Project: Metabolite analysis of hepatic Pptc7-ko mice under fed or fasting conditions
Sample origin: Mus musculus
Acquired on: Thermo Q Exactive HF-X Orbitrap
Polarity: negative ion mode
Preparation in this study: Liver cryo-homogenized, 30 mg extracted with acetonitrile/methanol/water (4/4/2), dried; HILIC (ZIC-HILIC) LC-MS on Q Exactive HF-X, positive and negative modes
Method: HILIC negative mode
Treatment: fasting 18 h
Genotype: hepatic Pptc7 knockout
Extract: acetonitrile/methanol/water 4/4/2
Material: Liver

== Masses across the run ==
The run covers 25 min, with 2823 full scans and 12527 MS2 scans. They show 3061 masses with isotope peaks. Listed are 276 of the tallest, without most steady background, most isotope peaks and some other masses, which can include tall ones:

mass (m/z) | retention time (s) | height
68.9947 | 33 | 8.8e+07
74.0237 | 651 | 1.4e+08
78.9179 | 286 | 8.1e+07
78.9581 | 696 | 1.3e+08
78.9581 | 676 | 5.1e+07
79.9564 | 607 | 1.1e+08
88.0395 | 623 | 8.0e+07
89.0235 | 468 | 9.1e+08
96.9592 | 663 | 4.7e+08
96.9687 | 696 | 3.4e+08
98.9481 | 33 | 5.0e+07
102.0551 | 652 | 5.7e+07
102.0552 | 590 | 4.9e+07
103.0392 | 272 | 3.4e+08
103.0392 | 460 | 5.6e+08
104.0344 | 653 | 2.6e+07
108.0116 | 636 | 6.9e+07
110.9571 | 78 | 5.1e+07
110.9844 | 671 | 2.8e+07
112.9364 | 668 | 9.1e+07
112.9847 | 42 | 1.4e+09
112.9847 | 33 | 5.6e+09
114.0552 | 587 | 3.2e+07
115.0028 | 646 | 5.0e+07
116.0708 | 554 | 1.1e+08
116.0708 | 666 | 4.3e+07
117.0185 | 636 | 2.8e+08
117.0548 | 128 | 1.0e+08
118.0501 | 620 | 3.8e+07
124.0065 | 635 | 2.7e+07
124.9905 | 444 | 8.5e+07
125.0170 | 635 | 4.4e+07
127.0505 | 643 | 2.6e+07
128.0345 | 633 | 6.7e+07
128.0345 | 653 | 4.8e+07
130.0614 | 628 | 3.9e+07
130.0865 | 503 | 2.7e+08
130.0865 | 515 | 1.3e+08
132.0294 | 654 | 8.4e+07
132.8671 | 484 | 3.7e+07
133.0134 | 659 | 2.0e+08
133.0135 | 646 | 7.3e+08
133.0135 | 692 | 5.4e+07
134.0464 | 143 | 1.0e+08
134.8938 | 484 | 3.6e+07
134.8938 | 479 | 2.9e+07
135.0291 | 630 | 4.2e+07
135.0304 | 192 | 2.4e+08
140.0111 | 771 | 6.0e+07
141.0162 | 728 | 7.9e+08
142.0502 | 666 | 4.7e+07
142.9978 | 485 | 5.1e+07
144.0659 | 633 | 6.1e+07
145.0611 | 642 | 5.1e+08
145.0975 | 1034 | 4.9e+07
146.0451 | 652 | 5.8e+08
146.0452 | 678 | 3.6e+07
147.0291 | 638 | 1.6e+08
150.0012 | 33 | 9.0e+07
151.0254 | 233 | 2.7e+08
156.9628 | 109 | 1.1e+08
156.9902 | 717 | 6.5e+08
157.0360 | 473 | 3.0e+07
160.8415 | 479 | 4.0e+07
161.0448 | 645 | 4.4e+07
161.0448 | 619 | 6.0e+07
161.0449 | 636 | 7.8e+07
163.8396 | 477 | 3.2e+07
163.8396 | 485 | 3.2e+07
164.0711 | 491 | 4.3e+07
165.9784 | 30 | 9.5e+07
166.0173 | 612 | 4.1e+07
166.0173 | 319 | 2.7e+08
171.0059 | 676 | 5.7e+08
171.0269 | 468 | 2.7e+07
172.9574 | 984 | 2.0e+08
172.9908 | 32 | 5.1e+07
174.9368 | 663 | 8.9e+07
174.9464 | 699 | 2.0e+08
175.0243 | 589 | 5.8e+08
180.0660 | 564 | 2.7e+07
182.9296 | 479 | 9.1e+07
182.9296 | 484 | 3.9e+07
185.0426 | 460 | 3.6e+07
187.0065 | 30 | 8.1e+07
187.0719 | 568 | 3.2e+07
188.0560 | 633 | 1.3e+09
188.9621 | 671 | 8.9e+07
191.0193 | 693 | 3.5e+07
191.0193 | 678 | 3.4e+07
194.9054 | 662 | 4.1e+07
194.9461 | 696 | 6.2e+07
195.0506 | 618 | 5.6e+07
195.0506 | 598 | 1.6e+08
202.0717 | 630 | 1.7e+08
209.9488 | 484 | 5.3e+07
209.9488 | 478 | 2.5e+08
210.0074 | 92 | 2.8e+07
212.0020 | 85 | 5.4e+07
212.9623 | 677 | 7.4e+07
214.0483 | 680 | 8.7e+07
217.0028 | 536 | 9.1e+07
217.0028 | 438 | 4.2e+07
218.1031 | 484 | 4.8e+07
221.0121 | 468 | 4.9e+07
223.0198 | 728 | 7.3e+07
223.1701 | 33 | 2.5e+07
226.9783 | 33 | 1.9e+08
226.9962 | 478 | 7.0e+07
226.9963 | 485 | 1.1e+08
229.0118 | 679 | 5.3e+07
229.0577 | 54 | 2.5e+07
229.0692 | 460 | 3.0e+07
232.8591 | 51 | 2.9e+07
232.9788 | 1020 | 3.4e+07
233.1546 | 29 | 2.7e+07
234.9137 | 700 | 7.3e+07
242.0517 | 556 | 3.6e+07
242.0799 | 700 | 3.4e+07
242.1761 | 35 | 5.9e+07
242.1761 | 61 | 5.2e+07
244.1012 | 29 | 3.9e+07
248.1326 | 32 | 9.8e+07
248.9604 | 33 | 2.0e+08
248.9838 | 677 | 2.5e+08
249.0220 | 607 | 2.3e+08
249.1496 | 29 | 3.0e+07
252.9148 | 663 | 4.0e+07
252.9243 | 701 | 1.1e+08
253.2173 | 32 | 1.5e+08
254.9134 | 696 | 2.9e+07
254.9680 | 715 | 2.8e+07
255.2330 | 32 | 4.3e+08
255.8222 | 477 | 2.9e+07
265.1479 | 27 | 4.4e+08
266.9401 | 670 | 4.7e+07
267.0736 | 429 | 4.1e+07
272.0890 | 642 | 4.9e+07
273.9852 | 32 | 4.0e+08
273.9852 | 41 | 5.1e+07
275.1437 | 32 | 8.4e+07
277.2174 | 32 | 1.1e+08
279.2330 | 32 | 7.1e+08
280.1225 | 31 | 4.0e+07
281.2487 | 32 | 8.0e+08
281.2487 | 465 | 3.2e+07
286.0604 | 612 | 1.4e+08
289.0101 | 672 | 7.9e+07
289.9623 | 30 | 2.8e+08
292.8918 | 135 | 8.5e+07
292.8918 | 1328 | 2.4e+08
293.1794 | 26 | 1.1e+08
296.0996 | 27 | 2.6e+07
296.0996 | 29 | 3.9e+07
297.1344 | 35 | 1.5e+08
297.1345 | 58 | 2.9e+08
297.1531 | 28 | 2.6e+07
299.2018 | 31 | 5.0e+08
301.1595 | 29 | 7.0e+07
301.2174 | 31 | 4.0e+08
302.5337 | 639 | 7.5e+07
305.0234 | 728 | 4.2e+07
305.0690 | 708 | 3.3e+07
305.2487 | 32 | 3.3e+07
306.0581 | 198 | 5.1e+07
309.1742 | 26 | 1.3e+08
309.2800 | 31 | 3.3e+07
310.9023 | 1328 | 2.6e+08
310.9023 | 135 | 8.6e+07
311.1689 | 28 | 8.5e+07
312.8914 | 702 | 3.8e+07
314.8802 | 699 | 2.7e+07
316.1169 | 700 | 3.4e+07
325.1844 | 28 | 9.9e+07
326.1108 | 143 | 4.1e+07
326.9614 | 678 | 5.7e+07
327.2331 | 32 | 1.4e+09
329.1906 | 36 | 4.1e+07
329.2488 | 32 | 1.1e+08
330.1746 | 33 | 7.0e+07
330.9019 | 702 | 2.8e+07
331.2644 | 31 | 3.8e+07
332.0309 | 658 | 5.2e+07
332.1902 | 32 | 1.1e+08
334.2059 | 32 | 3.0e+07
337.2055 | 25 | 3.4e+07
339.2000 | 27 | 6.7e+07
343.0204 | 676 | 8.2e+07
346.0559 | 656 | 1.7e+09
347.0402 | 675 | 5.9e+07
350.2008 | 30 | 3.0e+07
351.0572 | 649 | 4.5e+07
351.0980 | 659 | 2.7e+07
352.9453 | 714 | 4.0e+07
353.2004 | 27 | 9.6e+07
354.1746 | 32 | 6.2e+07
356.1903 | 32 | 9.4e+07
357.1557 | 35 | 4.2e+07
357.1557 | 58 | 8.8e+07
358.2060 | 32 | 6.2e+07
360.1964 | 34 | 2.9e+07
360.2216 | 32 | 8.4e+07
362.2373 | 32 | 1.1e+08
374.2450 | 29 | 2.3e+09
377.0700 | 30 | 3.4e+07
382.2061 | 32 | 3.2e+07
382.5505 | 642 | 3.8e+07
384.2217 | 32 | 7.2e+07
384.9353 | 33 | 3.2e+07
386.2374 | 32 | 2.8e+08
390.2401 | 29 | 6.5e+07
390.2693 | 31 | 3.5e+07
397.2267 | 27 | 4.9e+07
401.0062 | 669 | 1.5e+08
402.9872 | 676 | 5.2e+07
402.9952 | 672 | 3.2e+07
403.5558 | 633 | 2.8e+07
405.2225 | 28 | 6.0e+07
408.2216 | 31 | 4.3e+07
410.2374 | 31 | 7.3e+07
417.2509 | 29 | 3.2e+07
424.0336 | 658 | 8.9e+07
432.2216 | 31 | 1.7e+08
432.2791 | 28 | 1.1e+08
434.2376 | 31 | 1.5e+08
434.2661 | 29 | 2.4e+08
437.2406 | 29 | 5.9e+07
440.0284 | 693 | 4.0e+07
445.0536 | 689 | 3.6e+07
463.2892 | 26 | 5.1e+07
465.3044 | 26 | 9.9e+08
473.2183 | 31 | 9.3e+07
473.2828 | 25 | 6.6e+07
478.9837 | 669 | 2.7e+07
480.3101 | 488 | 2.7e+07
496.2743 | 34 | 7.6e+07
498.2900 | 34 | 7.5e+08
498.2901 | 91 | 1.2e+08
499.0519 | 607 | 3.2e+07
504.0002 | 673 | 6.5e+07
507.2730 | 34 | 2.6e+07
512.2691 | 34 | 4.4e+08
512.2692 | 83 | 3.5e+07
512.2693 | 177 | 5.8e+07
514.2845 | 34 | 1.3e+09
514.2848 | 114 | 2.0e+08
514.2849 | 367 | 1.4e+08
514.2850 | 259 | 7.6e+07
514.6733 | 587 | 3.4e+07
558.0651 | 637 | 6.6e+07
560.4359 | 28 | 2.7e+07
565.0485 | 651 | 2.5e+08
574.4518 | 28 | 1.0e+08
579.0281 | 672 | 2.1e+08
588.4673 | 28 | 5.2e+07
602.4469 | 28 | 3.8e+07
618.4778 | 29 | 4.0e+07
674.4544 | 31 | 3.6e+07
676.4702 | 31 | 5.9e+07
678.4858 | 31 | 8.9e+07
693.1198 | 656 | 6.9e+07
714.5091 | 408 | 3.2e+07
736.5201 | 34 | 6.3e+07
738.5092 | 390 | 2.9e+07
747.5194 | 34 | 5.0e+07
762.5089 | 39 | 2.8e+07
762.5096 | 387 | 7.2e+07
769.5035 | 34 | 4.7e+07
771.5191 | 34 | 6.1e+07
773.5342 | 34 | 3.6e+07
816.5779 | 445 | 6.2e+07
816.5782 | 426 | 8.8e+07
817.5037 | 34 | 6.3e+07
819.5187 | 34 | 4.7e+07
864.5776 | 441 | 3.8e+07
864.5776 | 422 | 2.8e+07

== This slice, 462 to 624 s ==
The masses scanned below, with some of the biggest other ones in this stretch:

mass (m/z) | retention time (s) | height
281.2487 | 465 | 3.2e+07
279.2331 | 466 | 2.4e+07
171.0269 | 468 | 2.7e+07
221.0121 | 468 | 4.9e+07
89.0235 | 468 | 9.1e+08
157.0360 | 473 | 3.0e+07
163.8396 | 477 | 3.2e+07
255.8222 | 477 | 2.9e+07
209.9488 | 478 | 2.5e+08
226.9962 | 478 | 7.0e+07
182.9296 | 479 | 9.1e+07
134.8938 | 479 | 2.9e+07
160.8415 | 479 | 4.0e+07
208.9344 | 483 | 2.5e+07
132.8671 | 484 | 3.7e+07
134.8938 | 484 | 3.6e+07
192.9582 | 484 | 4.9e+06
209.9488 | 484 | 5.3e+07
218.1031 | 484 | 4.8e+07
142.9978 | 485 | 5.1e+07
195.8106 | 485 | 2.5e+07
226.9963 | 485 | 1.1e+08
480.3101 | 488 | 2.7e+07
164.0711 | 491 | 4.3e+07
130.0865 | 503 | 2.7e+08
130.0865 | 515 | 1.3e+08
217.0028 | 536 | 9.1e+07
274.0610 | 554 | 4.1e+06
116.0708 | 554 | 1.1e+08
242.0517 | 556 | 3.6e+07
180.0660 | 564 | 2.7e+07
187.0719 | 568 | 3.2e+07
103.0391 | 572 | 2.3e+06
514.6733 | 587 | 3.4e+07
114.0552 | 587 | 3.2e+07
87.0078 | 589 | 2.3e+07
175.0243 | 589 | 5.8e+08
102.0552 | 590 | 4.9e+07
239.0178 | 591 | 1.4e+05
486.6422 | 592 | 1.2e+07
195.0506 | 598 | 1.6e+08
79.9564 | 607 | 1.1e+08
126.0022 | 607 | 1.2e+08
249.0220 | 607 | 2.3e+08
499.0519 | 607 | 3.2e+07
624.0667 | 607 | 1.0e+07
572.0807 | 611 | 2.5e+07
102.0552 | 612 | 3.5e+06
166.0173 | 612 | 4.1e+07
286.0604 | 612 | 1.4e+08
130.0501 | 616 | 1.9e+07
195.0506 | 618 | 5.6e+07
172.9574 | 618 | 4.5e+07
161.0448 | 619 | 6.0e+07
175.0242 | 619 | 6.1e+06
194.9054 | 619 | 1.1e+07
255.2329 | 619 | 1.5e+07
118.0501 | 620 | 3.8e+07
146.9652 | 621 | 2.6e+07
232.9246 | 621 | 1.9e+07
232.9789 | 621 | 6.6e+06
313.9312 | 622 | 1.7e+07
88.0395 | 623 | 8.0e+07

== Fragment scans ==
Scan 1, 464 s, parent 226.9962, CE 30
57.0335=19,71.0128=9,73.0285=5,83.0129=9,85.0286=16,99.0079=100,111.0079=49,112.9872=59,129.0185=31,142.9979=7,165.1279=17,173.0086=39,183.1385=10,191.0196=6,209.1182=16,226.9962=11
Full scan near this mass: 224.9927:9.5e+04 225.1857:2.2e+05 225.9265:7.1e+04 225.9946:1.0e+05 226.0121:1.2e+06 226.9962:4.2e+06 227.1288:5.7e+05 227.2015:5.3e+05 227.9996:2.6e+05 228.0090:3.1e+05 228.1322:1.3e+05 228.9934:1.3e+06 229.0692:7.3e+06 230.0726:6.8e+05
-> Likely formula C6H9ClO7 ([M-H]-, ion C6H8ClO7-).
Ranked candidates:
  O=C1OC(C(O)CO)C2(O)OC12O as [M+Cl]- 0.08
  5-[(1S)-1,2-dihydroxyethyl]-4-hydroperoxyoxolane-2,3-dione, O=C1OC(C(O)CO)C(OO)C1=O as [M+Cl]- 0.07
  5-[(1S)-1,2-dihydroxyethyl]-3,3-dihydroxyoxolane-2,4-dione, O=C1OC(C(O)CO)C(=O)C1(O)O as [M+Cl]- 0.06
  O=C(O)C(O)C(O)C(Cl)C(O)C(=O)O as [M-H]- (in silico) 0.04
  other 0.75
Peaks:
  57.0335: C3H5O-
  71.0128: C3H3O2-
  73.0285: C3H5O2-
  83.0129: C4H3O2-
  85.0286: C4H5O2-
  99.0079: C4H3O3-
  111.0079: C5H3O3-
  112.9872: C4HO4-
  129.0185: C5H5O4- (CH3ClO3 lost)
  142.9979: C5H3O5-
  173.0086: C6H5O6-
  191.0196: C6H7O7- (HCl lost)
  226.9962: C6H8ClO7- precursor

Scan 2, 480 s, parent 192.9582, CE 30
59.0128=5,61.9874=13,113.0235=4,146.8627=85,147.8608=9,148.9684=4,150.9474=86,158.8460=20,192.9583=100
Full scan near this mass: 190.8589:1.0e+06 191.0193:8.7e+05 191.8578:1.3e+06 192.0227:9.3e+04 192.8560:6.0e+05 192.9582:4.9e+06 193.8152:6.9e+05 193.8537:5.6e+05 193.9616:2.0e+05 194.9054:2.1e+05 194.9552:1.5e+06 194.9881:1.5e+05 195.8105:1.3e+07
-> Likely inorganic or metal-containing ion.

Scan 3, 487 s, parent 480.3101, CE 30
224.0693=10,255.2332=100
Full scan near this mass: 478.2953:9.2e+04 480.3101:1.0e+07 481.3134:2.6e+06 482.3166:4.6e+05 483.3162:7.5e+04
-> Likely formula C23H48NO7P ([M-H]-, ion C23H47NO7P-). Likely class: Glycerophospholipids.
Peaks:
  224.0693: C7H15NO5P-
  255.2332: C16H31O2-

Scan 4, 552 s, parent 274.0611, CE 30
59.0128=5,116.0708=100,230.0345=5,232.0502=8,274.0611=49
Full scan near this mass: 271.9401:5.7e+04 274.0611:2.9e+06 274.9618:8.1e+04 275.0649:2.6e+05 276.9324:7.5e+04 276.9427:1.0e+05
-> Candidate ion formulas, none certain: C7H18NO6P2- 0.63. The first would be C7H19NO6P2 as [M-H]-. Assuming C7H18NO6P2-: assigned ions: 232.0502 C5H16NO5P2-, 230.0345 C5H14NO5P2-, 116.0708 C5H10NO2-, 59.0128 C2H3O2-.

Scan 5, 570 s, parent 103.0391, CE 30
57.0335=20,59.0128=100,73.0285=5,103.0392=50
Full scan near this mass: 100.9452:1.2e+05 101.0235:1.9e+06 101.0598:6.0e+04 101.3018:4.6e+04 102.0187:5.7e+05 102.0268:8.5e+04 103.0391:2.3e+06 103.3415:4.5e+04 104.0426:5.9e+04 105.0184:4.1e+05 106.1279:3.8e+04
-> Mass differences fit CH2O2 to 57.0335.

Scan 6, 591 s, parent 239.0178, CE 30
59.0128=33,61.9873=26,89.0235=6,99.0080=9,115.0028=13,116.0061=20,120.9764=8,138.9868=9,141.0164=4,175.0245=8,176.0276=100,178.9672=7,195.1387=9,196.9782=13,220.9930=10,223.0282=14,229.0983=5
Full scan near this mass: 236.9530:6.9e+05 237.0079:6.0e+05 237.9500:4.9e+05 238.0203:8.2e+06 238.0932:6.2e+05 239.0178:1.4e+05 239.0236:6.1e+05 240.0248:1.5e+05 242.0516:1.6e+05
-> Unknown. The spectrum may be mixed.

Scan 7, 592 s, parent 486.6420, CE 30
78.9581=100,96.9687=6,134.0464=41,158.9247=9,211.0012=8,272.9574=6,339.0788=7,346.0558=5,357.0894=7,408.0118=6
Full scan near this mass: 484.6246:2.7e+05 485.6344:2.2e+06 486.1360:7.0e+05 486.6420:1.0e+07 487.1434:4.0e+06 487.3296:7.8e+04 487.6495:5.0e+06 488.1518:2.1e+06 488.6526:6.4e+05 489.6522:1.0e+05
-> Likely multiply charged ion. Another ion of the same compound would help confirm this.

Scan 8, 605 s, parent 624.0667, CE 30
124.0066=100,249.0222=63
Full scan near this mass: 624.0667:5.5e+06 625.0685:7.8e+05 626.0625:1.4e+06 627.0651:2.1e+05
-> Candidate ion formulas, none certain: C25H22NO16S- 0.73. The first would be C25H23NO16S as [M-H]-. Assuming C25H22NO16S-: fragments: 249.0222 C12H9O4S-, 124.0066 C2H6NO3S-.

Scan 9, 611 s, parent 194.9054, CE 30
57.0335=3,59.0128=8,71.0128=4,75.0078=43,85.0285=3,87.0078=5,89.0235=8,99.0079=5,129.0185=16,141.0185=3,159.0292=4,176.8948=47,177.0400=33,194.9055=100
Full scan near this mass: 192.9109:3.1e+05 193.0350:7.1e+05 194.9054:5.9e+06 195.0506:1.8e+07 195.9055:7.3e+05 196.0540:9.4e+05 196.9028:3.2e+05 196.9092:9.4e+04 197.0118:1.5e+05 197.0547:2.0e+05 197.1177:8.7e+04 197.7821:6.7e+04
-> Mass differences fit H2O to 176.8948. The spectrum may be mixed.

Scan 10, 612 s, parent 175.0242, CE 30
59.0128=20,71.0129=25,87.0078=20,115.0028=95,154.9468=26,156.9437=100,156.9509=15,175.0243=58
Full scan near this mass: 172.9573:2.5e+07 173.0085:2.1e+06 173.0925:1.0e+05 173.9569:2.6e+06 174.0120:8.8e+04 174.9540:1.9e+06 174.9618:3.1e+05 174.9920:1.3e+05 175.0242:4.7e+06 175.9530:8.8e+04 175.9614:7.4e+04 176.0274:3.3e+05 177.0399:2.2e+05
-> Ion formula C6H7O6-; adduct and structure open.
Peaks:
  59.0128: C2H3O2-
  71.0129: C3H3O2-
  87.0078: C3H3O3- (C3H4O3 lost)
  115.0028: C4H3O4- (C2H4O2 lost)
  175.0243: C6H7O6- precursor

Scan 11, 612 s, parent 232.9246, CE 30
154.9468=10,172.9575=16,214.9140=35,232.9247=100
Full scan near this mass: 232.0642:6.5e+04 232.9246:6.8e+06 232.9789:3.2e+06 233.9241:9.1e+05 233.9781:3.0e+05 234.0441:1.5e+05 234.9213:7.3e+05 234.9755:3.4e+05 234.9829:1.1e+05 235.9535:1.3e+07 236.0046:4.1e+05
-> Likely inorganic or metal-containing ion.

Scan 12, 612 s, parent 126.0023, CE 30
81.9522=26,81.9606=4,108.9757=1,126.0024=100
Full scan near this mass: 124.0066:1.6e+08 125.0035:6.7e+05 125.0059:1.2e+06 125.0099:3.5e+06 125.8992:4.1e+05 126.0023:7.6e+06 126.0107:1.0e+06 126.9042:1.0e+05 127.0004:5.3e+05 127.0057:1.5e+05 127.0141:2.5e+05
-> Likely inorganic or metal-containing ion.

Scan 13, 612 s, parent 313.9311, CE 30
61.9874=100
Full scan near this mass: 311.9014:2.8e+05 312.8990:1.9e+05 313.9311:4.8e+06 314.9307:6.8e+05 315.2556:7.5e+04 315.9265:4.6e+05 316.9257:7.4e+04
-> Likely inorganic or metal-containing ion. A better scan would help confirm this.

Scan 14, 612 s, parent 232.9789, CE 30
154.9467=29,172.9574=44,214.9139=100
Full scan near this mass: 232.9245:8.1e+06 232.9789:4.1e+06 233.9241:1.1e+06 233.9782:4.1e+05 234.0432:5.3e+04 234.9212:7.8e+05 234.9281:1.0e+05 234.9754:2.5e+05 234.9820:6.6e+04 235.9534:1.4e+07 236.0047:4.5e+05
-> Likely inorganic or metal-containing ion. The spectrum may be mixed.

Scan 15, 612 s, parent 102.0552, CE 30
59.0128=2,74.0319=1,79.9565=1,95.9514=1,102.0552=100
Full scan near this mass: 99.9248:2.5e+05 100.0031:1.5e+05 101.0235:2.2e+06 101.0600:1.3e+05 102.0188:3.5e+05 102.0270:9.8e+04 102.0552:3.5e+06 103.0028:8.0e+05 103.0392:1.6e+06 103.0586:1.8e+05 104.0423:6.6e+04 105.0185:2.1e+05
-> Best ion formula, uncertain: C4H8NO2-.

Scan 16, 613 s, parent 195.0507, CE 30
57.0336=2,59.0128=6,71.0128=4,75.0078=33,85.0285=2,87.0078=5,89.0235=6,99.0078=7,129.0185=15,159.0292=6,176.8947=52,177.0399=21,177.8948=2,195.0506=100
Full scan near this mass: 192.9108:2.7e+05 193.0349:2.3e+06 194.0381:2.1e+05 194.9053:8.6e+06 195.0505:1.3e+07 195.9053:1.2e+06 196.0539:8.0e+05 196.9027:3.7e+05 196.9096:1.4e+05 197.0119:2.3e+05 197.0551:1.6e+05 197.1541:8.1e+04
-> Likely Gluconic acid, O=C(O)C(O)C(O)C(O)C(O)CO or a close isomer (C6H12O7, [M-H]-). Likely class: Organooxygen compounds.
Peaks:
  57.0336: C3H5O-
  59.0128: C2H3O2-
  71.0128: C3H3O2-
  75.0078: C2H3O3-
  85.0285: C4H5O2-
  87.0078: C3H3O3-
  89.0235: C3H5O3-
  99.0078: C4H3O3-
  129.0185: C5H5O4-
  159.0292: C6H7O5- (2 H2O lost)
  177.0399: C6H9O6- (H2O lost)
  195.0506: C6H11O7- precursor

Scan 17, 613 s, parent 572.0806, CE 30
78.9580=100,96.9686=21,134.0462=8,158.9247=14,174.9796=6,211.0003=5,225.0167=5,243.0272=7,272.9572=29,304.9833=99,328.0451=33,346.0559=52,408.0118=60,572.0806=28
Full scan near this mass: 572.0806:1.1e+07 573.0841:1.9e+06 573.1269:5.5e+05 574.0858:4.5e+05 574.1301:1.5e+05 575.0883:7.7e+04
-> [M-H]- of C16H25N5O14P2; a weak lead is COC1OC(COP(=O)(O)OP(=O)(O)OCC2OC(n3cnc4c(N)ncnc43)C(O)C2O)C(O)C1O or something close to it. Likely class: Purine nucleotides.
Peaks:
  78.9580: O3P-
  96.9686: H2O4P-
  174.9796: C5H4O5P-
  211.0003: C5H8O7P-
  572.0806: C16H24N5O14P2- precursor

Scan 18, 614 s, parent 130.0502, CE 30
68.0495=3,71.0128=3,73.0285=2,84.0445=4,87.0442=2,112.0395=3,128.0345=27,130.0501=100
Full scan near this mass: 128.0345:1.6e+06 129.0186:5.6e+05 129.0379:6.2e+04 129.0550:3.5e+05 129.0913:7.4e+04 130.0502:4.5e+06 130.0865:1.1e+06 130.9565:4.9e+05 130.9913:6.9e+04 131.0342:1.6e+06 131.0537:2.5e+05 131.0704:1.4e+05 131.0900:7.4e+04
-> Ion formula C5H8NO3-; adduct and structure open.

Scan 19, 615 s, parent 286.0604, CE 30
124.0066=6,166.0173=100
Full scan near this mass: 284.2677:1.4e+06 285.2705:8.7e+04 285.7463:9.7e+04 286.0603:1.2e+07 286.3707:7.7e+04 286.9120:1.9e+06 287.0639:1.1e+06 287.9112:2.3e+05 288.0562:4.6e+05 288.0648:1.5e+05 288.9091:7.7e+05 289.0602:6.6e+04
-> Likely formula C8H17NO8S ([M-H]-, ion C8H16NO8S-).
Ranked candidates for C8H17NO8S [M-H]-:
  O=S(=O)(O)CCNC1OC(CO)C(O)C(O)C1O 0.11
  O=CC(NCCS(=O)(=O)O)C(O)C(O)C(O)CO (in silico) 0.06
  O=C(CNCCS(=O)(=O)O)C(O)C(O)C(O)CO 0.04
  other 0.79
Peaks:
  124.0066: C2H6NO3S-
  166.0173: C4H8NO4S-

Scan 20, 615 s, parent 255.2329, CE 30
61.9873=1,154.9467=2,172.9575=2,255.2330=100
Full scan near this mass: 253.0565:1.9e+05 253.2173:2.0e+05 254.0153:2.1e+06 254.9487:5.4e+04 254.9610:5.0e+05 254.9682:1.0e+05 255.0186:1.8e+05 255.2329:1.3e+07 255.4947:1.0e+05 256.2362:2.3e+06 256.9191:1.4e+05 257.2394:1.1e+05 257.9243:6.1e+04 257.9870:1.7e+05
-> Best ion formula, uncertain: C16H31O2-.

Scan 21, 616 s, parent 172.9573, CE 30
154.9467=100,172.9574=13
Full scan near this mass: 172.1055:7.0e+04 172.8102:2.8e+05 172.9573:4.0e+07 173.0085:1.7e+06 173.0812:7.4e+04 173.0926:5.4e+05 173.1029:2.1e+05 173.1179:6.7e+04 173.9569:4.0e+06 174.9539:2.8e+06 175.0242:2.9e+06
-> Likely inorganic or metal-containing ion.

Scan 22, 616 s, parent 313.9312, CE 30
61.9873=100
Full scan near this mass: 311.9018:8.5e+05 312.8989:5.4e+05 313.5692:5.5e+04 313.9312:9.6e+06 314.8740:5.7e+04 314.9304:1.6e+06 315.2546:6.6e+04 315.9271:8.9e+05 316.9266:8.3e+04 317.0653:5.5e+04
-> Likely inorganic or metal-containing ion. A better scan would help confirm this.

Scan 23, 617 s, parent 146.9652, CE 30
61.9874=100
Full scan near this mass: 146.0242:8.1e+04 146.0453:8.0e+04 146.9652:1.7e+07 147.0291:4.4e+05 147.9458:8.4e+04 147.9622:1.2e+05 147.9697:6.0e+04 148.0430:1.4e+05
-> Likely inorganic or metal-containing ion.

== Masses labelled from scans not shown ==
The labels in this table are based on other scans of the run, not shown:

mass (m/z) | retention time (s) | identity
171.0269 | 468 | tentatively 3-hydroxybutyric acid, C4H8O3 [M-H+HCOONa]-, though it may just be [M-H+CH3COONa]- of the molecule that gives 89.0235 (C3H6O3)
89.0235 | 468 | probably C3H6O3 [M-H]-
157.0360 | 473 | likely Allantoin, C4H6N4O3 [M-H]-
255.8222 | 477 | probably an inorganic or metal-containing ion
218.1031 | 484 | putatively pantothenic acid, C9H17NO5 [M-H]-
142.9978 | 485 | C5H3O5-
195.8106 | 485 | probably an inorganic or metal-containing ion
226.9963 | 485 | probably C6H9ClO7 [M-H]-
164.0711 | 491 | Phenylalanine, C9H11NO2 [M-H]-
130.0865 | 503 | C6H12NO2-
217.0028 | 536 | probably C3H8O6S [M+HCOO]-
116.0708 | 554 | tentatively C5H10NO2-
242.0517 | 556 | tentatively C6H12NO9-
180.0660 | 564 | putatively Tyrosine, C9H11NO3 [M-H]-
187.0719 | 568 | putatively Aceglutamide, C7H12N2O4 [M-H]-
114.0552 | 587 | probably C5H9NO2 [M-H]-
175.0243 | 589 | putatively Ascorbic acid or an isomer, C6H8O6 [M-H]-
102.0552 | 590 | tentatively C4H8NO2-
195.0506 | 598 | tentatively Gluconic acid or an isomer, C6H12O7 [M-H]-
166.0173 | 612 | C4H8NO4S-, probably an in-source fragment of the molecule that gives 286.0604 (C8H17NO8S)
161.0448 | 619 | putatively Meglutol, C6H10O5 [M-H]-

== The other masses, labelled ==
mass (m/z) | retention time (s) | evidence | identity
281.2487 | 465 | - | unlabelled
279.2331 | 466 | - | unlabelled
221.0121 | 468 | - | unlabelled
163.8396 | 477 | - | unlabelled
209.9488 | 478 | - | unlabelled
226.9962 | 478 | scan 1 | probably C6H9ClO7 [M-H]-
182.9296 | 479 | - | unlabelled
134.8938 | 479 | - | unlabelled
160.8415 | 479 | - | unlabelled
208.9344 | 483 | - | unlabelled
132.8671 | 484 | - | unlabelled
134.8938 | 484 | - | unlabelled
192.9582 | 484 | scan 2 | probably an inorganic or metal-containing ion
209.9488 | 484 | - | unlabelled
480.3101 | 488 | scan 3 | probably C23H48NO7P [M-H]-
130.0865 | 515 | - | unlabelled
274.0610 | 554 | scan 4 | unlabelled
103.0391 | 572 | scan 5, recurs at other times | unlabelled (perhaps background, or a peak's tail)
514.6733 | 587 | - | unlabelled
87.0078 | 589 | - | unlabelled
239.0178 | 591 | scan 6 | unlabelled
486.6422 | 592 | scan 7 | probably a multiply charged ion
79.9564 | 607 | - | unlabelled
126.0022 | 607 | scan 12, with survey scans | probably an isotope peak of 124.0066
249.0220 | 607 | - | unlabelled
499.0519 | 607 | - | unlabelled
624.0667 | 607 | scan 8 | unlabelled
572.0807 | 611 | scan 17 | tentatively COC1OC(COP(=O)(O)OP(=O)(O)OCC2OC(n3cnc4c(N)ncnc43)C(O)C2O)C(O)C1O or an isomer, C16H25N5O14P2 [M-H]-
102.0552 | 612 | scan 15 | tentatively C4H8NO2-
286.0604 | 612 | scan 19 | probably C8H17NO8S [M-H]-
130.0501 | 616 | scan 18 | probably C5H8NO3-
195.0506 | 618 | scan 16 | likely Gluconic acid or an isomer, C6H12O7 [M-H]-
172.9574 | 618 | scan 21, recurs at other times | probably an inorganic or metal-containing ion (perhaps background, or a peak's tail)
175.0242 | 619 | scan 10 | C6H7O6-
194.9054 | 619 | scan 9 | unlabelled
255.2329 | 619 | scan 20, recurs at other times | tentatively C16H31O2- (perhaps background, or a peak's tail)
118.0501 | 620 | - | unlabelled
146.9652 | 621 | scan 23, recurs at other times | probably an inorganic or metal-containing ion (perhaps background, or a peak's tail)
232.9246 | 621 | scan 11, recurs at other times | probably an inorganic or metal-containing ion (perhaps background, or a peak's tail)
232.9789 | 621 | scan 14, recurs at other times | probably an inorganic or metal-containing ion (perhaps background, or a peak's tail)
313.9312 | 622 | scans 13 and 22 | probably an inorganic or metal-containing ion
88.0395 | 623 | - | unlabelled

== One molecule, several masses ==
- At 612 s, 2 masses probably come from one molecule, C8H17NO8S: 286.0604 [M-H]- and 166.0173 fragment.